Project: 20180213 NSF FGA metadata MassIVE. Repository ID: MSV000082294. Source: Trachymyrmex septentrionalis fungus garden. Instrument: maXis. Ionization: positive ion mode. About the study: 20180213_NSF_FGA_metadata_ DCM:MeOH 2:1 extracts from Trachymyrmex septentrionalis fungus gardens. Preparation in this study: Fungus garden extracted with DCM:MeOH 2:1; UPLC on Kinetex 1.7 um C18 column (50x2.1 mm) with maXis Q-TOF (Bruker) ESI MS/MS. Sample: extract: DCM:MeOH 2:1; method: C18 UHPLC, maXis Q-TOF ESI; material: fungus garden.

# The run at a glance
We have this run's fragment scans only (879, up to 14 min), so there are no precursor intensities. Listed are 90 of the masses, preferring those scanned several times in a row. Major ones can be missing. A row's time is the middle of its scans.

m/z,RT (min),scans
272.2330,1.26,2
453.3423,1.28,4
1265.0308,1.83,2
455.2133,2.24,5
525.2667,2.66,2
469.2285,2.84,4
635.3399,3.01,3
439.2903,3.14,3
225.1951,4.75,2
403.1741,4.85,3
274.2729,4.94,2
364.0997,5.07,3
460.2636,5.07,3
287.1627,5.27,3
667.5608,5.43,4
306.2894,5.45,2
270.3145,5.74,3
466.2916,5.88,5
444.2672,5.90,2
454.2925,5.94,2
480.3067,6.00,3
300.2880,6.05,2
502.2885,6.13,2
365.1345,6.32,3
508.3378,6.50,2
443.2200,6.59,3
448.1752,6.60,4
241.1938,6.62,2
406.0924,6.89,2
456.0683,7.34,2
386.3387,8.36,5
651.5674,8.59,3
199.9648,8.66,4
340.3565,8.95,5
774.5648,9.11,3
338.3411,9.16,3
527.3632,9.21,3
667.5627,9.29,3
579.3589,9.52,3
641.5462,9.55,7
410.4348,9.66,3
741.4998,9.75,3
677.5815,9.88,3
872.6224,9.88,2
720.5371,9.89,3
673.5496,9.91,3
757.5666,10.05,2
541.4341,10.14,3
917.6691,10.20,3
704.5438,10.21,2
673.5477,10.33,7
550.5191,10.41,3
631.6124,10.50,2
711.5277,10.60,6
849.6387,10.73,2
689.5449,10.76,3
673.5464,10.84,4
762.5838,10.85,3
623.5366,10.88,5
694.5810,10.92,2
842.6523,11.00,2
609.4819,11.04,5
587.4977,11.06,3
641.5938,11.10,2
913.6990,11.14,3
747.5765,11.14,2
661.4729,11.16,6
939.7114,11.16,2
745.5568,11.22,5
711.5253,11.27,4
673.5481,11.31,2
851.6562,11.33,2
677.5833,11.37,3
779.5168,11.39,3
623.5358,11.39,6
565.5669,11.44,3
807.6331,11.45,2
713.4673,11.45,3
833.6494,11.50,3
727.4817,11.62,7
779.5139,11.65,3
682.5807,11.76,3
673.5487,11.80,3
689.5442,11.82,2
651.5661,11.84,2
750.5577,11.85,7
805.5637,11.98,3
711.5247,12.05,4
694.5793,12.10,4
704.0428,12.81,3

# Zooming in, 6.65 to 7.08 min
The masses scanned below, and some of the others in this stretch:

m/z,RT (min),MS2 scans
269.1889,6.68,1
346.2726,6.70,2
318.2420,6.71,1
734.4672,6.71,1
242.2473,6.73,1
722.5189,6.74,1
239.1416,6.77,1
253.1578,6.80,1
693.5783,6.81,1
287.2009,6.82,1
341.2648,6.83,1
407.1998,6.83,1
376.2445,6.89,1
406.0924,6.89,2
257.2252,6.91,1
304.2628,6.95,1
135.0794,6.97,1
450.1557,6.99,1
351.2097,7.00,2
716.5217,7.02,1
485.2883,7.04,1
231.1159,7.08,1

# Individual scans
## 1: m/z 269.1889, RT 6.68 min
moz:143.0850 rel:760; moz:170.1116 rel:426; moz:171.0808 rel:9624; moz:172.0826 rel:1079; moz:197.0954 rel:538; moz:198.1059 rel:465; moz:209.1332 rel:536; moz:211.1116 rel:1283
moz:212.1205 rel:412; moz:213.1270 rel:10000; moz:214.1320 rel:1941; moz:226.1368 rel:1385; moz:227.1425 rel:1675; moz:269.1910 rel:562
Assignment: The ion is C19H25O+. Estimated probability 1.00.
Peak assignments:
  269.1910 = C19H25O+ precursor
  227.1425 = C16H19O+ loss of C3H6
  213.1270 = C15H17O+ loss of C4H8
  211.1116 = C15H15O+ loss of C4H10
  209.1332 = C16H17+ loss of C3H8O
  197.0954 = C14H13O+ loss of C5H12
  171.0808 = C12H11O+ loss of C7H14
  143.0850 = C11H11+

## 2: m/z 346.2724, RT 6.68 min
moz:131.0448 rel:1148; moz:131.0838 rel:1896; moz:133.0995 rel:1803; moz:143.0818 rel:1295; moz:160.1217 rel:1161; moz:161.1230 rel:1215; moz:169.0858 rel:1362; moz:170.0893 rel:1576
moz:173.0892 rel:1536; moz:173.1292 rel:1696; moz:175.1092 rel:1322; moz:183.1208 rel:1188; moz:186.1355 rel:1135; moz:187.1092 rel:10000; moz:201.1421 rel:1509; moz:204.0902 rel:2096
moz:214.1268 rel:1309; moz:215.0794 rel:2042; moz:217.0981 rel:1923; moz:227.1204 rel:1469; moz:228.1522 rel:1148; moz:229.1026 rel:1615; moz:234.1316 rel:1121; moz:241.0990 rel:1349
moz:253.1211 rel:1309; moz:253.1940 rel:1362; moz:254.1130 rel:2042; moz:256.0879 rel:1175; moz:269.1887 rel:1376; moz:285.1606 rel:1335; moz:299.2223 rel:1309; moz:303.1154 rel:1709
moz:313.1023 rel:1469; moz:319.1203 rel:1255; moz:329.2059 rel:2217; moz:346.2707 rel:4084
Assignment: The ion is C22H36NO2+. A better scan would help confirm this. Much of the strong signal is not assigned to this ion.

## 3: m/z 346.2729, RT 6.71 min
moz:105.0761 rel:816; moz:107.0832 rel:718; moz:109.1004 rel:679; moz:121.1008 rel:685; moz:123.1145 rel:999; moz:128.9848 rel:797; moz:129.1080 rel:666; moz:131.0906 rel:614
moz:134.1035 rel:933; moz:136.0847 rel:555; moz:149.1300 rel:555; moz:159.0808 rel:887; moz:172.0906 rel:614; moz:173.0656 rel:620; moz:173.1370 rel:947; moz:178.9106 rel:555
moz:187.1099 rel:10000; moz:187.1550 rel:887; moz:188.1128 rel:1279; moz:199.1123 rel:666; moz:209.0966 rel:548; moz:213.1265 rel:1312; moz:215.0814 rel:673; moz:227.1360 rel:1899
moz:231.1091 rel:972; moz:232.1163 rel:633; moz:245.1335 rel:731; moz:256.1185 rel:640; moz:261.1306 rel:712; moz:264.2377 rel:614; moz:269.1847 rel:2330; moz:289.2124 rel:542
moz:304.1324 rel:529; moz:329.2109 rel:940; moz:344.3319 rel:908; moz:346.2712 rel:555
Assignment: The ion is C22H36NO2+. Estimated probability 0.94.
Peak assignments:
  346.2712 = C22H36NO2+ precursor
  187.1099 = C13H15O+
  159.0808 = C11H11O+
  121.1008 = C9H13+
  109.1004 = C8H13+

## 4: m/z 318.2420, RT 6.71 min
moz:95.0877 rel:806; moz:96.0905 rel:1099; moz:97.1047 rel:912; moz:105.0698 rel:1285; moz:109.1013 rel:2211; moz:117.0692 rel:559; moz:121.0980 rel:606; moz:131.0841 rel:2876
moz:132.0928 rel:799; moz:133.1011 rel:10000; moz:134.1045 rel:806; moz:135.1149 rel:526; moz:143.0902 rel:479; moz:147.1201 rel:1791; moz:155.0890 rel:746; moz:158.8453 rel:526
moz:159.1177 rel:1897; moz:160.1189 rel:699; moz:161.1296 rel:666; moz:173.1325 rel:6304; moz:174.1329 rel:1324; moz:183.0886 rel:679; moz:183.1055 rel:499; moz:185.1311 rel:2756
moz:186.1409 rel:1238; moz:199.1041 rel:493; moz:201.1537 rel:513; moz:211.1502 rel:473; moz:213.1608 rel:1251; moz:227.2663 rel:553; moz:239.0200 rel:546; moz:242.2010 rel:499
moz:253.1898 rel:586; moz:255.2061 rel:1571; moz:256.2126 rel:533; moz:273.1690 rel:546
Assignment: Tentatively dehydroabietic acid, CC(C)c1ccc2c(c1)CCC1C(C)(C(=O)O)CCCC21C or a related isomer (C20H28O2, [M+NH4]+). Estimated probability 0.51. Class: Prenol lipids.
Chance of each structure for C20H28O2 [M+NH4]+:
  31% dehydroabietic acid, CC(C)c1ccc2c(c1)CCC1C(C)(C(=O)O)CCCC21C
  11% CC(C)c1ccc2c(c1)CCC1C(C)(OC=O)CCCC21C
  3% CC(C)c1ccc2c(c1)CCC1C2(C)CCC(O)C1(C)C=O
  55% something else
Peak assignments:
  185.1311 = C14H17+
  173.1325 = C13H17+
  159.1177 = C12H15+
  133.1011 = C10H13+
  131.0841 = C10H11+
  117.0692 = C9H9+
  109.1013 = C8H13+
  105.0698 = C8H9+

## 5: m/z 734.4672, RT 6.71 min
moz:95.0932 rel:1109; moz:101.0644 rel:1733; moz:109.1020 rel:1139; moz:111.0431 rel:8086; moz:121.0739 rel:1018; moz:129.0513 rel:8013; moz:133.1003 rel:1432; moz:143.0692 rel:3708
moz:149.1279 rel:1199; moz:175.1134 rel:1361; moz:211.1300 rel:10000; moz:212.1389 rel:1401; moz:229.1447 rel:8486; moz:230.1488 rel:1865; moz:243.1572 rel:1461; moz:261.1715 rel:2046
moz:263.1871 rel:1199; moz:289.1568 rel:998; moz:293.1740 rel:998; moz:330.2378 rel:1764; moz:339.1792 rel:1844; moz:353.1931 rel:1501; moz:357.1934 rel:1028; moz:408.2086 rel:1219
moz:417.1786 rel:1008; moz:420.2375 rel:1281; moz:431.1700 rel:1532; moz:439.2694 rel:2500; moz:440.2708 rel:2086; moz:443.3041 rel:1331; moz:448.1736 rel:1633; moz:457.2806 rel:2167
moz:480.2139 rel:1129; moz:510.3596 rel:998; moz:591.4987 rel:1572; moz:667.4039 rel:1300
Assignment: Fragments with one fitting formula: 109.1020 C8H13+. No confident formula. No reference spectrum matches.

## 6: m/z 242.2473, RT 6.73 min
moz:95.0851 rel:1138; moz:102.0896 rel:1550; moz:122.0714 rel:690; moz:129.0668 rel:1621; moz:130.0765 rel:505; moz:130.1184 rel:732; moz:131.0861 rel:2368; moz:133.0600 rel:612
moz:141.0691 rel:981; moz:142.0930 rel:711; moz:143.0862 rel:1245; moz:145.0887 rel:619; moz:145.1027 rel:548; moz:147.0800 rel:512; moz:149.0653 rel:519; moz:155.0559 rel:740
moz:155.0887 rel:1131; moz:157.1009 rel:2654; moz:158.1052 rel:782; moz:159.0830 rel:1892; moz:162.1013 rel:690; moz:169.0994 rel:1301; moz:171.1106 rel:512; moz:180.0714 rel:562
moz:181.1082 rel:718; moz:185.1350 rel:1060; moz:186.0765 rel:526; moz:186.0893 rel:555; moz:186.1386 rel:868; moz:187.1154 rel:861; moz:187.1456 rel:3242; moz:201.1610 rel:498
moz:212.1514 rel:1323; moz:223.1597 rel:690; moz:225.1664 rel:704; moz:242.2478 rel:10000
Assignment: No confident formula. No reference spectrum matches.

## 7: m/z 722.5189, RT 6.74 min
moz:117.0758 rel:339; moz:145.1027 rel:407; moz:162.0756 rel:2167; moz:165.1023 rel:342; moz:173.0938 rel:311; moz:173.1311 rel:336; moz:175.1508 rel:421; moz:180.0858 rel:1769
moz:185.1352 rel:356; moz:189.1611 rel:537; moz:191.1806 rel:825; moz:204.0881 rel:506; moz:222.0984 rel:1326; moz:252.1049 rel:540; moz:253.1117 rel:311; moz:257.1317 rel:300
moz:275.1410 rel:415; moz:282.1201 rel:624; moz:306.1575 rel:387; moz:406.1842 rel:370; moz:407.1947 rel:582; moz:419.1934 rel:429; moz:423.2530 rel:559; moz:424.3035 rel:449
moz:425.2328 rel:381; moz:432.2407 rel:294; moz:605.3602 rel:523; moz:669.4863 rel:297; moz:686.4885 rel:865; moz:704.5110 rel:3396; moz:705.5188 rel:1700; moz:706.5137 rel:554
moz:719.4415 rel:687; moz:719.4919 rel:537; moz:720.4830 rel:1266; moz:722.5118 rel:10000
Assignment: The ion is C41H72NO9+. Estimated probability 0.94.
Peak assignments:
  722.5118 = C41H72NO9+ precursor
  704.5110 = C41H70NO8+ loss of H2O
  424.3035 = C24H42NO5+
  282.1201 = C10H20NO8+
  275.1410 = C20H19O+
  257.1317 = C20H17+
  222.0984 = C8H16NO6+
  191.1806 = C14H23+
  180.0858 = C6H14NO5+
  173.1311 = C13H17+
  162.0756 = C6H12NO4+

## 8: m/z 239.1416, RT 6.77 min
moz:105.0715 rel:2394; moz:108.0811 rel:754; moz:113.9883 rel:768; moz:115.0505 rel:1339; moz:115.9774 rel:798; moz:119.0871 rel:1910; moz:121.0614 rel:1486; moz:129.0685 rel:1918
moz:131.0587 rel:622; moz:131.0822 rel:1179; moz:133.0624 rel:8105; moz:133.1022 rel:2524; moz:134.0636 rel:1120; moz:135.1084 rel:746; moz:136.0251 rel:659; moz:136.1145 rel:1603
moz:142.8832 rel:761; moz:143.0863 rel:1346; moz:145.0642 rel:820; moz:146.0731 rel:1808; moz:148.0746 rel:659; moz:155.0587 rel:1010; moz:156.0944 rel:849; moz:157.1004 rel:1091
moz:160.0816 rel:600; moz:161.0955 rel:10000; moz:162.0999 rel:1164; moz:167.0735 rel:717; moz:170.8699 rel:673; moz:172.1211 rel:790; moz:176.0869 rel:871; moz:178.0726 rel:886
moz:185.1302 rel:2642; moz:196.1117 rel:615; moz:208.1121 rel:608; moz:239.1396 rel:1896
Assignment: Losses from the precursor: C6H6 to 161.0955. Fragments with one fitting formula: 143.0863 C11H11+. No confident formula. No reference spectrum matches.

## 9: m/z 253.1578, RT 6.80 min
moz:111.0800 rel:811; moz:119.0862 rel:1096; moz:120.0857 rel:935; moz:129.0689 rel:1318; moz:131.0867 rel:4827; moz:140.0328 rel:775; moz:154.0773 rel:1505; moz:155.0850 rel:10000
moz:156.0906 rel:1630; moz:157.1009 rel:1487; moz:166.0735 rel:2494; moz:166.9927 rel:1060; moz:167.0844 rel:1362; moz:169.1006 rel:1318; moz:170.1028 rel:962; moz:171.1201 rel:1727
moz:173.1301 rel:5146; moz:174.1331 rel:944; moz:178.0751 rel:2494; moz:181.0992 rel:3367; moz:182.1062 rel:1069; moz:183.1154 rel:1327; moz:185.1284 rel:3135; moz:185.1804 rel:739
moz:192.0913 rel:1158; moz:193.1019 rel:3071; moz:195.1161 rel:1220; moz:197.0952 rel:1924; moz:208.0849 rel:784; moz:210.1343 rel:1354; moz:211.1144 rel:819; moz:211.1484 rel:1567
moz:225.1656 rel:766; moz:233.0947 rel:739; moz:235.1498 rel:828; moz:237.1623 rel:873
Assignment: Ion formula probably C18H21O+. Estimated probability 0.72.
Peak assignments:
  211.1484 = C16H19+ loss of C2H2O
  197.0952 = C14H13O+ loss of C4H8
  195.1161 = C15H15+ loss of C3H6O
  193.1019 = C15H13+ loss of C3H8O
  183.1154 = C14H15+ loss of C4H6O
  181.0992 = C14H13+ loss of C4H8O
  169.1006 = C13H13+ loss of C5H8O
  167.0844 = C13H11+ loss of C5H10O
  157.1009 = C12H13+ loss of C6H8O
  155.0850 = C12H11+ loss of C6H10O
  129.0689 = C10H9+
  119.0862 = C9H11+
  111.0800 = C7H11O+

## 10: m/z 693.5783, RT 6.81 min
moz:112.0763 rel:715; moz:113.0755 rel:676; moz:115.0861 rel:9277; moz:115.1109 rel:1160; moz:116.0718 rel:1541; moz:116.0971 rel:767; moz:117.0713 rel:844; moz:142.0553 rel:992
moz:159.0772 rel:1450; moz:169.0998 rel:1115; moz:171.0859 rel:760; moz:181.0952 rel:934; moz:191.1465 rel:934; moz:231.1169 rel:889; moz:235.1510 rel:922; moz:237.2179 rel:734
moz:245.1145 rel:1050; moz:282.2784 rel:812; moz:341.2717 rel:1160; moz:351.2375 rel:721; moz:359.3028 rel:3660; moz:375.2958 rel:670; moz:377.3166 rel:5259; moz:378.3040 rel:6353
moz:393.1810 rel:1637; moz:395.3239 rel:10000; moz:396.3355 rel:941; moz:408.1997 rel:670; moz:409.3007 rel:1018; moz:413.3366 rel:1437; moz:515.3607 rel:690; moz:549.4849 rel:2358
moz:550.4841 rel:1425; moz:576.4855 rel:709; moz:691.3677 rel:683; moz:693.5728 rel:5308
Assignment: Fragments with one fitting formula: 171.0859 C6H11N4O2+, 115.0861 C5H11N2O+, 112.0763 C6H10NO+. No confident formula. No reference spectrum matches.

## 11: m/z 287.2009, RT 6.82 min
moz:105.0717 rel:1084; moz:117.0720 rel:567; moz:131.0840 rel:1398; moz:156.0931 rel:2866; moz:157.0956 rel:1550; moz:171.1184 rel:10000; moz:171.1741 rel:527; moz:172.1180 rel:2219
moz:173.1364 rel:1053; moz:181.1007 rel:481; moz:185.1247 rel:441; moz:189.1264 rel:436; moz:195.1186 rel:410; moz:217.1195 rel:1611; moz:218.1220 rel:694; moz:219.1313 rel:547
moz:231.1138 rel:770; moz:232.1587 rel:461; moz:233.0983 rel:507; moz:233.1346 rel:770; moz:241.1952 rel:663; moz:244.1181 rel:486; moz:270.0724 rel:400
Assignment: Ion formula probably C19H27O2+.

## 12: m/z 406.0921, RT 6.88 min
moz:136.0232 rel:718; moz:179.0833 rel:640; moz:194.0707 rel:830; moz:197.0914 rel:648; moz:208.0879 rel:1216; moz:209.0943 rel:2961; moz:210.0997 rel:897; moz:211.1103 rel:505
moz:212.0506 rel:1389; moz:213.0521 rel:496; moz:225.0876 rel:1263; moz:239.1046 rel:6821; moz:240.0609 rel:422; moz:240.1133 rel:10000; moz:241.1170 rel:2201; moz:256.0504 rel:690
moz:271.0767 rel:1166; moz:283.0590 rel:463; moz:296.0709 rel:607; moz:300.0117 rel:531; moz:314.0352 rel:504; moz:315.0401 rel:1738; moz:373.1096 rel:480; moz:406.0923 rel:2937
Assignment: Tentative formulas, best first: C14H20N3O9S+, score 0.17. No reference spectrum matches.

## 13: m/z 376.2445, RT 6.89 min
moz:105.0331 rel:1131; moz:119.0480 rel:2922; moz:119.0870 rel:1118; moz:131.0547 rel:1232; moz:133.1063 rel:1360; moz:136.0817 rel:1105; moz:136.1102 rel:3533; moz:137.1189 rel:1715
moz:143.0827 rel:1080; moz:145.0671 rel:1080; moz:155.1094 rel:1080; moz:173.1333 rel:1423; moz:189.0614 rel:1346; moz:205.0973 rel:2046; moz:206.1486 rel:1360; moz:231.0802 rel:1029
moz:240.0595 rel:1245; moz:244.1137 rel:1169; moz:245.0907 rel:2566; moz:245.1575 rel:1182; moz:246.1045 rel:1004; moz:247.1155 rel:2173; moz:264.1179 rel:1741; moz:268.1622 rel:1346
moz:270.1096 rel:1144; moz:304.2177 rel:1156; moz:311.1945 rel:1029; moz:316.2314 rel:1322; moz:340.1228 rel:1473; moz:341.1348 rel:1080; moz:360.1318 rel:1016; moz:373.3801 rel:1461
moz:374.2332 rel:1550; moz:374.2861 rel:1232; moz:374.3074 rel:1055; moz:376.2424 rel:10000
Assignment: Ion formula probably C20H35NNaO4+. A better scan would help confirm this.

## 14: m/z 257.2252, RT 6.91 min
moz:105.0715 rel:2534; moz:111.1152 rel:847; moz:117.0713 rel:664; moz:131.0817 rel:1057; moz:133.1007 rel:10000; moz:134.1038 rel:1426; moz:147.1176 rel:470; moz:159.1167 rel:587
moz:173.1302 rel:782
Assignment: Fragments with one fitting formula: 159.1167 C12H15+, 133.1007 C10H13+, 111.1152 C8H15+. Tentative formulas, best first: C19H29+, score 0.48. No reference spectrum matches.

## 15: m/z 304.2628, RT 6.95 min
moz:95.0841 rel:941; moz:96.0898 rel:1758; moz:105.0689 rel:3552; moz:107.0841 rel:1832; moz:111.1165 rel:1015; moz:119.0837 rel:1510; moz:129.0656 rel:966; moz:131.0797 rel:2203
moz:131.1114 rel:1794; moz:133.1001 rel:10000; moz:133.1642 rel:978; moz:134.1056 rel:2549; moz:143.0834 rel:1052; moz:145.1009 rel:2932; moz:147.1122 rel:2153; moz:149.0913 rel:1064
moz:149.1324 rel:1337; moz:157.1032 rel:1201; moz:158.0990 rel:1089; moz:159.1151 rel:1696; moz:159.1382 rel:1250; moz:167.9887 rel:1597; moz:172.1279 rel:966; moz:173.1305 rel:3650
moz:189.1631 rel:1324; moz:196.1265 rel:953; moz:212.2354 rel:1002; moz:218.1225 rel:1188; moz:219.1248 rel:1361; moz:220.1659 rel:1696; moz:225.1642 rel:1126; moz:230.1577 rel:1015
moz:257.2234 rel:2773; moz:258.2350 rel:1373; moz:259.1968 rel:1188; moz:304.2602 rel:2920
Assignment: The ion is C20H34NO+. Much of the strong signal is not assigned to this ion.

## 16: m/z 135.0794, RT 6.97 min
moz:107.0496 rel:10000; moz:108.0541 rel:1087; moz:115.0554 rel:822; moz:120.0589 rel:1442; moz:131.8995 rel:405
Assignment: Ion formula probably C9H11O+. Estimated probability 0.78.
Chance of each structure for C9H10O [M+H]+:
  7% Chavicol, C=CCc1ccc(O)cc1
  4% 2-ethyl-5-methyl-7-oxabicyclo[4.1.0]hepta-1,3,5-triene, CCc1ccc(C)c2c1O2
  89% something else
Peak assignments:
  107.0496 = C7H7O+ loss of C2H4

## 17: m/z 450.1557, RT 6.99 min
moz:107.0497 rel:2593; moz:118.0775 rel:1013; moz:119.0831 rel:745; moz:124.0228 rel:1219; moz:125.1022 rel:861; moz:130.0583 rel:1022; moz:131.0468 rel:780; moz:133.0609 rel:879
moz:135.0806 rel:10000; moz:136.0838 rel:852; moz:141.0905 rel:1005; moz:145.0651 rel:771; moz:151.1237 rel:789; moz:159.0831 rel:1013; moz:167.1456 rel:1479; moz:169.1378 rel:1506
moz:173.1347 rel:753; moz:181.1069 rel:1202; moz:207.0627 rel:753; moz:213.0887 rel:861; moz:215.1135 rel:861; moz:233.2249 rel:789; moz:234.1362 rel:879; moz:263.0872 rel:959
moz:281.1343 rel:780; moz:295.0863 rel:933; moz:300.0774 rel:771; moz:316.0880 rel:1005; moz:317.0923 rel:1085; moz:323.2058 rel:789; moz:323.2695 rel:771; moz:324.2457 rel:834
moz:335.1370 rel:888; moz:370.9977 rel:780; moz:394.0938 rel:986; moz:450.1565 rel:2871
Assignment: Fragments with one fitting formula: 151.1237 C9H15N2+, 107.0497 C7H7O+. No confident formula. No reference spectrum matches.

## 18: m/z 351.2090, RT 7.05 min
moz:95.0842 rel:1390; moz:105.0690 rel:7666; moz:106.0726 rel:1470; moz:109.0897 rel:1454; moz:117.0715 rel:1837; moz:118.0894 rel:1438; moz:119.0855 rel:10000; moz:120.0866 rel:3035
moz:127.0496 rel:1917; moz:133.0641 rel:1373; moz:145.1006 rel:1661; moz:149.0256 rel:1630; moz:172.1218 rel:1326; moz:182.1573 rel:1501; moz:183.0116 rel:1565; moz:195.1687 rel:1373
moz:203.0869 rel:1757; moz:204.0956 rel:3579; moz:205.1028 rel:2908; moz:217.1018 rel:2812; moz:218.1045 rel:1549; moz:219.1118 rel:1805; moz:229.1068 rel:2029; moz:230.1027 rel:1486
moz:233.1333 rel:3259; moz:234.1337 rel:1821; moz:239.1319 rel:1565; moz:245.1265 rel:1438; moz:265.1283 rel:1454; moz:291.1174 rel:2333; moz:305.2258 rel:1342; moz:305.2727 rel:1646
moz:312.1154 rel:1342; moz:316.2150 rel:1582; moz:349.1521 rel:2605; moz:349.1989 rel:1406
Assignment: Fragments with one fitting formula: 145.1006 C11H13+, 119.0855 C9H11+. No confident formula. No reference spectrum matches.

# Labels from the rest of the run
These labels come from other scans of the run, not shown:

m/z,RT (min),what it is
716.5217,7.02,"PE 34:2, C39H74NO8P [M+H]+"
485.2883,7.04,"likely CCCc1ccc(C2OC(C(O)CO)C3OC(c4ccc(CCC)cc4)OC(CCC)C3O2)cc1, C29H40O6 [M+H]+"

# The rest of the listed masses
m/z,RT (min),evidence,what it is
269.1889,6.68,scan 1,C19H25O+
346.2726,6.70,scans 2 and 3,probably C22H36NO2+ (the spectrum may be mixed)
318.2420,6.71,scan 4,"tentatively dehydroabietic acid or an isomer, C20H28O2 [M+NH4]+"
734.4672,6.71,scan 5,no label
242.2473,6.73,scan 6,no label
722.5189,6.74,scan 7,C41H72NO9+
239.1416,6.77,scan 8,no label
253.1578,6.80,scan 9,tentatively C18H21O+
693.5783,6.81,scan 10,no label
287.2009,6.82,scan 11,tentatively C19H27O2+
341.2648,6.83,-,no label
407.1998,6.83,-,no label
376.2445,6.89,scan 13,tentatively C20H35NNaO4+
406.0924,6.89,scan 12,no label
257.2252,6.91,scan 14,no label
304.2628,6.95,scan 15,probably C20H34NO+ (the spectrum may be mixed)
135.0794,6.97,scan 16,tentatively C9H11O+
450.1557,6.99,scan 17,no label
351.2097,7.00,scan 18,no label
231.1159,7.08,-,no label